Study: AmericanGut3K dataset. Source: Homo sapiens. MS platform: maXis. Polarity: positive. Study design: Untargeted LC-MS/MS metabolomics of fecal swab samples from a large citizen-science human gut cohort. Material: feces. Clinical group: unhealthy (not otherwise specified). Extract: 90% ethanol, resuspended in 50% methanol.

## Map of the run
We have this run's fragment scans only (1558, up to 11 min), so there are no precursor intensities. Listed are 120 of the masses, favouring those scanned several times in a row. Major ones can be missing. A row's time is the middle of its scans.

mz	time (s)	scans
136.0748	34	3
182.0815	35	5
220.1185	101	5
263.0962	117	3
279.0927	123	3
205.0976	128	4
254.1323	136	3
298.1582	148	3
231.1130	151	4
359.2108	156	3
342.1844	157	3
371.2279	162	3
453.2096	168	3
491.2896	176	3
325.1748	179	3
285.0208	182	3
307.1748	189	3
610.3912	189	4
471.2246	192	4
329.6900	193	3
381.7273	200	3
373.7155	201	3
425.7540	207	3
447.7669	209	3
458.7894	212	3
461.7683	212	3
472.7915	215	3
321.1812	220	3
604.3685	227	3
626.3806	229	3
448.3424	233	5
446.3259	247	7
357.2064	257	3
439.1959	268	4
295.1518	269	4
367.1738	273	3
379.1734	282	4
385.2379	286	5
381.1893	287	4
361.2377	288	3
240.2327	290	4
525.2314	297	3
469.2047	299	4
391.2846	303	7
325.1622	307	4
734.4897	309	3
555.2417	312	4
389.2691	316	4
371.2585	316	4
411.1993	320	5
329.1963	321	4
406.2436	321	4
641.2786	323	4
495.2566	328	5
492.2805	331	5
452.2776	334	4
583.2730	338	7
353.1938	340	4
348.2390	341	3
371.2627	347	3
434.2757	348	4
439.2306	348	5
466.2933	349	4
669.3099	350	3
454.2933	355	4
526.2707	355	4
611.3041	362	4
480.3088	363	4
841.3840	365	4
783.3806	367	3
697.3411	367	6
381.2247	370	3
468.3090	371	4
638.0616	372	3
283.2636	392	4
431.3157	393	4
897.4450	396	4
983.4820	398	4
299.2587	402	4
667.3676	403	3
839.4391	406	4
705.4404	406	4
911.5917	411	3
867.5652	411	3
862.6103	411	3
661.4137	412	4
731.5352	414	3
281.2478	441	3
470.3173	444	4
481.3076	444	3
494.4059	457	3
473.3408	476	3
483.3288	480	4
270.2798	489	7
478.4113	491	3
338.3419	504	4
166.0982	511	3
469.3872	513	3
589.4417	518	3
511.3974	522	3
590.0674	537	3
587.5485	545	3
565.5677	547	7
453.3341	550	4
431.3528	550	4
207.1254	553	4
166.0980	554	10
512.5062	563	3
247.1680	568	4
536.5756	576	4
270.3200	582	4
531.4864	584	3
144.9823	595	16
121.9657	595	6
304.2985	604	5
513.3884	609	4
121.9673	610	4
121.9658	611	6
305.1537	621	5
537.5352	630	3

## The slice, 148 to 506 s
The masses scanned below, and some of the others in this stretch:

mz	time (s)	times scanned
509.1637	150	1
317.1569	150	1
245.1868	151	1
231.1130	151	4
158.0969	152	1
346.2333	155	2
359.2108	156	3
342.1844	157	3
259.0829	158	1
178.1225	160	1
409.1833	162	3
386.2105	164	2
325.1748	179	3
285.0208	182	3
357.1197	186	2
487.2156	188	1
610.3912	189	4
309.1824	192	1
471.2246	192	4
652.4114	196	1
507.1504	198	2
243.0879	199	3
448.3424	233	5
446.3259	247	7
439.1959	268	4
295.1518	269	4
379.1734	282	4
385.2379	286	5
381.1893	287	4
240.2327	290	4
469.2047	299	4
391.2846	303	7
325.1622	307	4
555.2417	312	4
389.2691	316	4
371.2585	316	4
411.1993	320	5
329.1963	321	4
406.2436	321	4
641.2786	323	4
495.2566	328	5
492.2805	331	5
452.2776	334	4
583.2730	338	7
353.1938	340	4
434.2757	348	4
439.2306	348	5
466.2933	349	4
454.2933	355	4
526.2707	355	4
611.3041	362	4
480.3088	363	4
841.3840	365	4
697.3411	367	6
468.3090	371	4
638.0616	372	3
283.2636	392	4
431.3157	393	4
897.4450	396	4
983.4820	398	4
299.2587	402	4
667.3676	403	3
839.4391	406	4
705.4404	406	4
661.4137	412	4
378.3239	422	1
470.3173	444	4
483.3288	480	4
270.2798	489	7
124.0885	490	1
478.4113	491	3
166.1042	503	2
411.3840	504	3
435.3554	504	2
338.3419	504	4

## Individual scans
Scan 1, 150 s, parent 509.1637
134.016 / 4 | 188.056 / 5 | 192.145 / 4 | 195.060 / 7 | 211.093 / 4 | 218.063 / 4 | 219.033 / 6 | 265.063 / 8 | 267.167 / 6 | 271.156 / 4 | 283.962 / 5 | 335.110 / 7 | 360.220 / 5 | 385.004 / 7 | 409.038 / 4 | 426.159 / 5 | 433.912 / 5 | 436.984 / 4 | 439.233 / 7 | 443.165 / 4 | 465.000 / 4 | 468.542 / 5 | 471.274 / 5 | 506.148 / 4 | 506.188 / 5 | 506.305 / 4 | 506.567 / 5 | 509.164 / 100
Ion formula probably C22H30NaO12+. A better scan would help confirm this.

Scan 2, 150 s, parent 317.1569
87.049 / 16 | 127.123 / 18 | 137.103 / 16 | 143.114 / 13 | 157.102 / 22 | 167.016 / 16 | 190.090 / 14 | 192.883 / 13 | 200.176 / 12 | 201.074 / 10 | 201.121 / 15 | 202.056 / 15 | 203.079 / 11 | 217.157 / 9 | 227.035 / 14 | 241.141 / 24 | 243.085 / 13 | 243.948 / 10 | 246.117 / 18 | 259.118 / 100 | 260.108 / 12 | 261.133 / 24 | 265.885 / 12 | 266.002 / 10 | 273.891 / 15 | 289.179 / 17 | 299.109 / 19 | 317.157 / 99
Ion formula probably C13H26NaO7+. Another ion of the same compound would help confirm this.

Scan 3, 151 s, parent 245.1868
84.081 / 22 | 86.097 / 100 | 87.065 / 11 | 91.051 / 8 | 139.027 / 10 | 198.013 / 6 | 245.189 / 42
C12H25N2O3+; most likely C12H24N2O3 as [M+H]+. No structure assigned. A better scan would help confirm this.
Peak formulas, by exact mass:
- 84.081 = C5H10N+
- 86.097 = C5H12N+
- 91.051 = C2H7N2O2+
- 245.189 = precursor
Ranked candidates for C12H24N2O3 [M+H]+:
- 8% Leucylleucine, CC(C)CC(N)C(=O)NC(CC(C)C)C(=O)O
- 5% H-Leu-Ile-OH, CCC(C)C(NC(=O)C(N)CC(C)C)C(=O)O
- 87% other

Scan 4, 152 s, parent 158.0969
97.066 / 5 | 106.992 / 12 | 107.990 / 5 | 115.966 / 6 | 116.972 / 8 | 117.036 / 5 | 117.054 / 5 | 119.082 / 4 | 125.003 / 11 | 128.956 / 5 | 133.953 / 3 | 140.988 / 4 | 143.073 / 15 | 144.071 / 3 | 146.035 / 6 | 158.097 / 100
Composition C11H12N+; not identified further. A better scan would help confirm this.

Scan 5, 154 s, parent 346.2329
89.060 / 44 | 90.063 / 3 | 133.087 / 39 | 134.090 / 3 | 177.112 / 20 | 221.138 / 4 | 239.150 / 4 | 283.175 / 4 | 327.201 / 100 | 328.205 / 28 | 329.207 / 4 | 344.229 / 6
By mass alone: 133.087 C6H13O3+, 89.060 C4H9O2+. Possible markers: 133.087 (polyethylene glycol unit), 89.060 (polyethylene glycol unit). No confident formula. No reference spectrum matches.

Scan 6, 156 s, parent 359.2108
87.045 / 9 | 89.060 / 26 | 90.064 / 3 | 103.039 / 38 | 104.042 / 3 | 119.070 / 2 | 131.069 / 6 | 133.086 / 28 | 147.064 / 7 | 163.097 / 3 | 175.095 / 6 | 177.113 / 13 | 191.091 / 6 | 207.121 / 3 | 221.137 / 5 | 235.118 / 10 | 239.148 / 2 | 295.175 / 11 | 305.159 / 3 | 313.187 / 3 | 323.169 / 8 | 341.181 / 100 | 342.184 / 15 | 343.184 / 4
Probably not a sample metabolite as such: magnesium adduct ion, MgC17H35O4S+.

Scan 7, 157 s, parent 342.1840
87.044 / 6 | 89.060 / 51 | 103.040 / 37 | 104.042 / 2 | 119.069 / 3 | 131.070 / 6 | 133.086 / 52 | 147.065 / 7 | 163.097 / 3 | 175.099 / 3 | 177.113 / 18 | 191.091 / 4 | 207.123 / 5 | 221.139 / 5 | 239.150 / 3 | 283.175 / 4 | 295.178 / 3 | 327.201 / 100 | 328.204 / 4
Probably not a sample metabolite as such: magnesium adduct ion, MgC18H28N3S+.

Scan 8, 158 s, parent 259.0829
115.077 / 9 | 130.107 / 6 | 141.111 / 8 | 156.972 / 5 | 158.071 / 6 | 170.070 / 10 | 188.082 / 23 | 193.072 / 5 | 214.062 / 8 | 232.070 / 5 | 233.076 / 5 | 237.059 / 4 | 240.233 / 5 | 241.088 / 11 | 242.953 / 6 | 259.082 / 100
Mass differences fit CH3NO to 214.062. By mass alone: 158.071 C9H8N3+, 115.077 C6H11O2+. No confident formula. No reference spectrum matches.

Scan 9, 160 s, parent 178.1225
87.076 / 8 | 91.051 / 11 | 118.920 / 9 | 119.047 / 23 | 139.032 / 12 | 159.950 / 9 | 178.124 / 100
Composition C11H16NO+; not identified further.

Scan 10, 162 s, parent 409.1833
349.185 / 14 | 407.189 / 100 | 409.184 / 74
Ion formula probably C16H34KO9+. Another ion of the same compound would help confirm this.

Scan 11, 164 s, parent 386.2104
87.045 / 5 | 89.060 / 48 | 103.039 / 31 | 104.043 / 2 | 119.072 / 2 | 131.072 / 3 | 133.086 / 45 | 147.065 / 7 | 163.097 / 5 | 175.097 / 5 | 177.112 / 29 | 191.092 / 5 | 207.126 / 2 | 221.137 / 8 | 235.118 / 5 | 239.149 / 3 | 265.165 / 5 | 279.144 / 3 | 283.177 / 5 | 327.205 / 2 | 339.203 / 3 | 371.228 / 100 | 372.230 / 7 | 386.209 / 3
Probably not a sample metabolite as such: magnesium adduct ion, MgC13H34N2O9+. A better scan would help confirm this.

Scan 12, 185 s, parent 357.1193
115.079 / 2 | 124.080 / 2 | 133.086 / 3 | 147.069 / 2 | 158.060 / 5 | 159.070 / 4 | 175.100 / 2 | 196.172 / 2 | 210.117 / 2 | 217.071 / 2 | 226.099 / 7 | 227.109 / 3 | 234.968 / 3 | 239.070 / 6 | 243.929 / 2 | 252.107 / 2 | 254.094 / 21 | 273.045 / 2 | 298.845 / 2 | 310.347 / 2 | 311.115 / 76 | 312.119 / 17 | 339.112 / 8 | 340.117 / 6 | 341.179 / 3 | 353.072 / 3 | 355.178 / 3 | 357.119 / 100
Mass differences fit CH2O2 to 311.115. Candidate ion formulas, none certain: C15H22N2O6P+, score 0.10. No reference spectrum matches.

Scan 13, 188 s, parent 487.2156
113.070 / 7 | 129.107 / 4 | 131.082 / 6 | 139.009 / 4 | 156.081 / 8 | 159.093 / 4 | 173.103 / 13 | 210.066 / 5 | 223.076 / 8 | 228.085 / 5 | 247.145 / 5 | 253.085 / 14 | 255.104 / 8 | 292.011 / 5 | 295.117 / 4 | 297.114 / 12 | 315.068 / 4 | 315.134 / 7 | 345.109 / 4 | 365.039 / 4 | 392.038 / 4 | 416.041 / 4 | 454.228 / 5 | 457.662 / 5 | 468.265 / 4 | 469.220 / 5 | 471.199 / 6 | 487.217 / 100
By mass alone: 173.103 C6H13N4O2+, 156.081 C11H10N+, 131.082 C5H11N2O2+. No confident formula. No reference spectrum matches.

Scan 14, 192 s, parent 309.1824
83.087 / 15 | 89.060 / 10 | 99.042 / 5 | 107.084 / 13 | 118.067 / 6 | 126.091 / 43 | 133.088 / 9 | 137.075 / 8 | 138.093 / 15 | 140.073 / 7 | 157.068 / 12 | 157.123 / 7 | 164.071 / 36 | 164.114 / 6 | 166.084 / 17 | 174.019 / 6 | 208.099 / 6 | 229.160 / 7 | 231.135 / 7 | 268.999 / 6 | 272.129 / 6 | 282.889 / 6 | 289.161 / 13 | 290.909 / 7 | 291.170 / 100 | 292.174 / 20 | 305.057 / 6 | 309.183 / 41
Ion formula probably C16H25N2O4+. A better scan would help confirm this.
Peak formulas, by exact mass:
- 126.091 = C7H12NO+
- 157.123 = C9H17O2+
- 164.071 = C9H10NO2+
- 231.135 = C10H19N2O4+ (loss of C6H6)
- 291.170 = C16H23N2O3+ (loss of H2O)
- 309.183 = precursor

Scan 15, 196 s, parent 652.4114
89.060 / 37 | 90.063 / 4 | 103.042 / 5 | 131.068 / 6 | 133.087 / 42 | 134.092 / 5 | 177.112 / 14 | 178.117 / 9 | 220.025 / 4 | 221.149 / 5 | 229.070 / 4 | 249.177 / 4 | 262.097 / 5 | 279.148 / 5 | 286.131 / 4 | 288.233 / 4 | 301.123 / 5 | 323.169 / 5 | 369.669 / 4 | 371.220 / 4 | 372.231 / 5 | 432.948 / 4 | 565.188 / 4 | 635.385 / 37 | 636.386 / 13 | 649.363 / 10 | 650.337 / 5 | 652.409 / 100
Composition C28H62NO15+; not identified further. Likely class: Organooxygen compounds.
Peak formulas, by exact mass:
- 89.060 = C4H9O2+
- 133.087 = C6H13O3+
- 177.112 = C8H17O4+
- 220.025 = C10H6NO5+
- 229.070 = C10H13O6+
- 279.148 = C15H21NO4+•
- 286.131 = C13H20NO6+
- 288.233 = C19H30NO+
- 301.123 = C21H17O2+
- 323.169 = C14H27O8+
- 635.385 = C28H59O15+ (loss of NH3)
- 652.409 = precursor

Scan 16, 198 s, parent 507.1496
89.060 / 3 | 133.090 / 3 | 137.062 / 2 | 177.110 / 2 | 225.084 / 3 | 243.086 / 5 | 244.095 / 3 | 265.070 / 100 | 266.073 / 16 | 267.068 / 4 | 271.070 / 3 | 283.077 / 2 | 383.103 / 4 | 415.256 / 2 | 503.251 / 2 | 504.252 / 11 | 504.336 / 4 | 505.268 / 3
Ion formula probably C24H20N8NaO4+.
Peak formulas, by exact mass:
- 243.086 = C10H12N4NaO2+

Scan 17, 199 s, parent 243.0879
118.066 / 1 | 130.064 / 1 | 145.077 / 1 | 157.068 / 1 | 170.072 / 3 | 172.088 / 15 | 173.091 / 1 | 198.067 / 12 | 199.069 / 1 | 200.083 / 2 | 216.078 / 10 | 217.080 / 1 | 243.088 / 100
Neutral formula C12H10N4O2 ([M+H]+); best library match lumichrome, SMILES Cc1cc2nc3[nH]c(=O)[nH]c(=O)c3nc2cc1C.
Peak formulas, by exact mass:
- 118.066 = C8H8N+
- 145.077 = C9H9N2+ (loss of C3H2N2O2)
- 170.072 = C10H8N3+ (loss of C2H3NO2)
- 172.088 = C10H10N3+ (loss of C2HNO2)
- 198.067 = C11H8N3O+ (loss of CH3NO)
- 200.083 = C11H10N3O+ (loss of HNCO)
- 216.078 = C11H10N3O2+ (loss of HCN)
- 243.088 = precursor

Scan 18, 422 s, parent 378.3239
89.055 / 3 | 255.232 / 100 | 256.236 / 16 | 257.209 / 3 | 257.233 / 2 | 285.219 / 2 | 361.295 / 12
C20H44NO5+; most likely C20H40O5 as [M+NH4]+. No structure assigned. Some main peaks are unassigned, so the spectrum may be mixed.

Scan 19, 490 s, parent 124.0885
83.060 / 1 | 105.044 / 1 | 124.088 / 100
Ion formula probably C6H10N3+.
Peak formulas, by exact mass:
- 83.060 = C4H7N2+ (loss of C2H3N)
- 124.088 = precursor

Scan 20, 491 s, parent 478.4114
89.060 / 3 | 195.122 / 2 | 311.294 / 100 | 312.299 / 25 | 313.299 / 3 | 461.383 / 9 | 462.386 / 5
Composition C26H56NO6+; not identified further. Some main peaks are unassigned, so the spectrum may be mixed.

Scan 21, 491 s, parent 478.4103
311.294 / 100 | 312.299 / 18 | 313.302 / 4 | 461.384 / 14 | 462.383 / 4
Composition C26H56NO6+; not identified further. Some main peaks are unassigned, so the spectrum may be mixed.

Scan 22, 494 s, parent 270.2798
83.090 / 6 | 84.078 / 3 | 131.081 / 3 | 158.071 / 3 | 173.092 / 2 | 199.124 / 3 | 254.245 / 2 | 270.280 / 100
Composition C17H36NO+; not identified further. A better scan would help confirm this.

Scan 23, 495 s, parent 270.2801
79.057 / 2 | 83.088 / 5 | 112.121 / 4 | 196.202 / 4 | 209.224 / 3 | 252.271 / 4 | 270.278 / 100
Ion formula probably C17H36NO+. A better scan would help confirm this.

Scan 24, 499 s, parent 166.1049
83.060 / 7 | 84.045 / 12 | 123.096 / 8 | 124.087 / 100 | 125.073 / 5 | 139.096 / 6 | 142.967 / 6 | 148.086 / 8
By mass alone: 83.060 C4H7N2+. No confident formula. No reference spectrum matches.

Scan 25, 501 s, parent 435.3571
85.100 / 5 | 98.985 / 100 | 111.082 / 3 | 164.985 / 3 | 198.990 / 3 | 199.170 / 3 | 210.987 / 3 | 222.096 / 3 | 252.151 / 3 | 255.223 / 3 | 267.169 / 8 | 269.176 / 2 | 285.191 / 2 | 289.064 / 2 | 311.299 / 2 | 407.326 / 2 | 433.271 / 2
[M+H]+ of C24H51O4P; a weak lead is Tris(2-ethylhexyl)phosphate, CCCCC(CC)COP(=O)(OCC(CC)CCCC)OCC(CC)CCCC or something close to it. A better scan would help confirm this.
Peak formulas, by exact mass:
- 98.985 = H4O4P+
Ranked candidates for C24H51O4P [M+H]+:
- 46% Tris(2-ethylhexyl)phosphate, CCCCC(CC)COP(=O)(OCC(CC)CCCC)OCC(CC)CCCC
- 4% didodecyl hydrogen phosphate, CCCCCCCCCCCCOP(=O)(O)OCCCCCCCCCCCC
- 50% other

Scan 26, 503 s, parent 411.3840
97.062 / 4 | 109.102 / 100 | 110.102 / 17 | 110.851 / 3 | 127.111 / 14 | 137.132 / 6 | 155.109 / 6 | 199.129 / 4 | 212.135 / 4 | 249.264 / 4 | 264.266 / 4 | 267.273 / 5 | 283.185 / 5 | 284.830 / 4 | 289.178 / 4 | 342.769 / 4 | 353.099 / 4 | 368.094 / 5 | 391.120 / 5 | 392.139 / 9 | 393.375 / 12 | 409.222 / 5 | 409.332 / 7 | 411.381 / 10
C26H51O3+; most likely C26H50O3 as [M+H]+. No structure assigned. A better scan would help confirm this.
Peak formulas, by exact mass:
- 109.102 = C8H13+
- 137.132 = C10H17+
- 393.375 = C26H49O2+ (loss of H2O)
- 411.381 = precursor
Ranked candidates for C26H50O3 [M+H]+:
- 13% 4-(oxolan-2-yl)butan-2-yl octadecanoate, CCCCCCCCCCCCCCCCCC(=O)OC(C)CCC1CCCO1
- 87% other

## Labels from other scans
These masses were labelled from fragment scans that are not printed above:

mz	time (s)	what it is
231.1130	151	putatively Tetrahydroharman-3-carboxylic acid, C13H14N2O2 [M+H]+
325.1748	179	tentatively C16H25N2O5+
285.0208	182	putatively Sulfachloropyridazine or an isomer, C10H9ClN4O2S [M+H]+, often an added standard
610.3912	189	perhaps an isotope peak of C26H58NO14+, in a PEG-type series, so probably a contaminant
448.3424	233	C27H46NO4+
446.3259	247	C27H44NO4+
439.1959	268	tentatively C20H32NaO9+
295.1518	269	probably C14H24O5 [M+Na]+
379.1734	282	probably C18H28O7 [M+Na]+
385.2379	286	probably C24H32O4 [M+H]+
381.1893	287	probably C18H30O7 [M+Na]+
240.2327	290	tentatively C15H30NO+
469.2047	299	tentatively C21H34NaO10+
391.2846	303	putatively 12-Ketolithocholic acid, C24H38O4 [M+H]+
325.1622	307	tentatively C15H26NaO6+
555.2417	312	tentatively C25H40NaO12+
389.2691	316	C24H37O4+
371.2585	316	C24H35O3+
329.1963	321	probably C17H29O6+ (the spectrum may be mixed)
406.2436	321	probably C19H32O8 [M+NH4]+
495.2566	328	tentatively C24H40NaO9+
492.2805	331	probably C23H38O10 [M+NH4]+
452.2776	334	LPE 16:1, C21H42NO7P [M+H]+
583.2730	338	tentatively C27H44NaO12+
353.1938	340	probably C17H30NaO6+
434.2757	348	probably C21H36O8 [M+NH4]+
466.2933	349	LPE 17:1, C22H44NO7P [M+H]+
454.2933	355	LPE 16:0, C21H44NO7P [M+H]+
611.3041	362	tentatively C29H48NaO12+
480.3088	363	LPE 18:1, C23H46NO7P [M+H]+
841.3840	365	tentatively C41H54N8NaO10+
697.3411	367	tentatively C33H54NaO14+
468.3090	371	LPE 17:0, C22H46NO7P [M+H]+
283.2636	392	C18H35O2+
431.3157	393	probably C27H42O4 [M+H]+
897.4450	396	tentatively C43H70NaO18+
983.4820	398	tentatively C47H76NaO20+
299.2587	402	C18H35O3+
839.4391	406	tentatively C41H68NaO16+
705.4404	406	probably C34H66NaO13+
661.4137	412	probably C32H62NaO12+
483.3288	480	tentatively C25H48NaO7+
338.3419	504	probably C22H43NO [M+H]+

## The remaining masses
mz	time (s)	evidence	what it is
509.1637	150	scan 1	tentatively C22H30NaO12+
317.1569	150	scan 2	tentatively C13H26NaO7+
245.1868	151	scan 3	probably C12H24N2O3 [M+H]+
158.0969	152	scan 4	probably C11H12N+
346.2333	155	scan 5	unlabelled
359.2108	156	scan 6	probably a magnesium adduct ion
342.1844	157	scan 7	probably a magnesium adduct ion
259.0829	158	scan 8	unlabelled
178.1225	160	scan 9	probably C11H16NO+
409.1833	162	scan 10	tentatively C16H34KO9+, in a PEG-type series, so probably a contaminant
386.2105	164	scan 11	probably a magnesium adduct ion
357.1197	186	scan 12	unlabelled
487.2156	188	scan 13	unlabelled
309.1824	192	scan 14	tentatively C16H25N2O4+
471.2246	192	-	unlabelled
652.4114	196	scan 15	C28H62NO15+
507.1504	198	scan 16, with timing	probably [2M+Na]+ of the molecule that gives 243.0879 (putatively lumichrome)
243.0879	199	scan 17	putatively lumichrome, C12H10N4O2 [M+H]+
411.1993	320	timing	probably [M+Na]+ of the molecule that gives 406.2436 (C19H32O8)
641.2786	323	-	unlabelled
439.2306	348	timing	probably [M+Na]+ of the molecule that gives 434.2757 (C21H36O8)
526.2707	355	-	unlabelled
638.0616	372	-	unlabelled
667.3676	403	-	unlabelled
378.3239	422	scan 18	probably C20H40O5 [M+NH4]+ (the spectrum may be mixed)
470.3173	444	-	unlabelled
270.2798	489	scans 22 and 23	probably C17H36NO+
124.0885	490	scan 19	tentatively C6H10N3+
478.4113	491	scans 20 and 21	probably C26H56NO6+ (the spectrum may be mixed)
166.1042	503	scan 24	unlabelled
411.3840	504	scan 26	probably C26H50O3 [M+H]+
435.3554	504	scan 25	tentatively Tris(2-ethylhexyl)phosphate or an isomer, C24H51O4P [M+H]+, usually a lab contaminant

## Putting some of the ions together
- At 199 s, 2 masses probably come from one molecule, putatively lumichrome (C12H10N4O2): 243.0879 [M+H]+ and 507.1504 [2M+Na]+.
- At 321 s, 2 masses probably come from one molecule, C19H32O8: 406.2436 [M+NH4]+ and 411.1993 [M+Na]+.
- At 348 s, 2 masses probably come from one molecule, C21H36O8: 434.2757 [M+NH4]+ and 439.2306 [M+Na]+.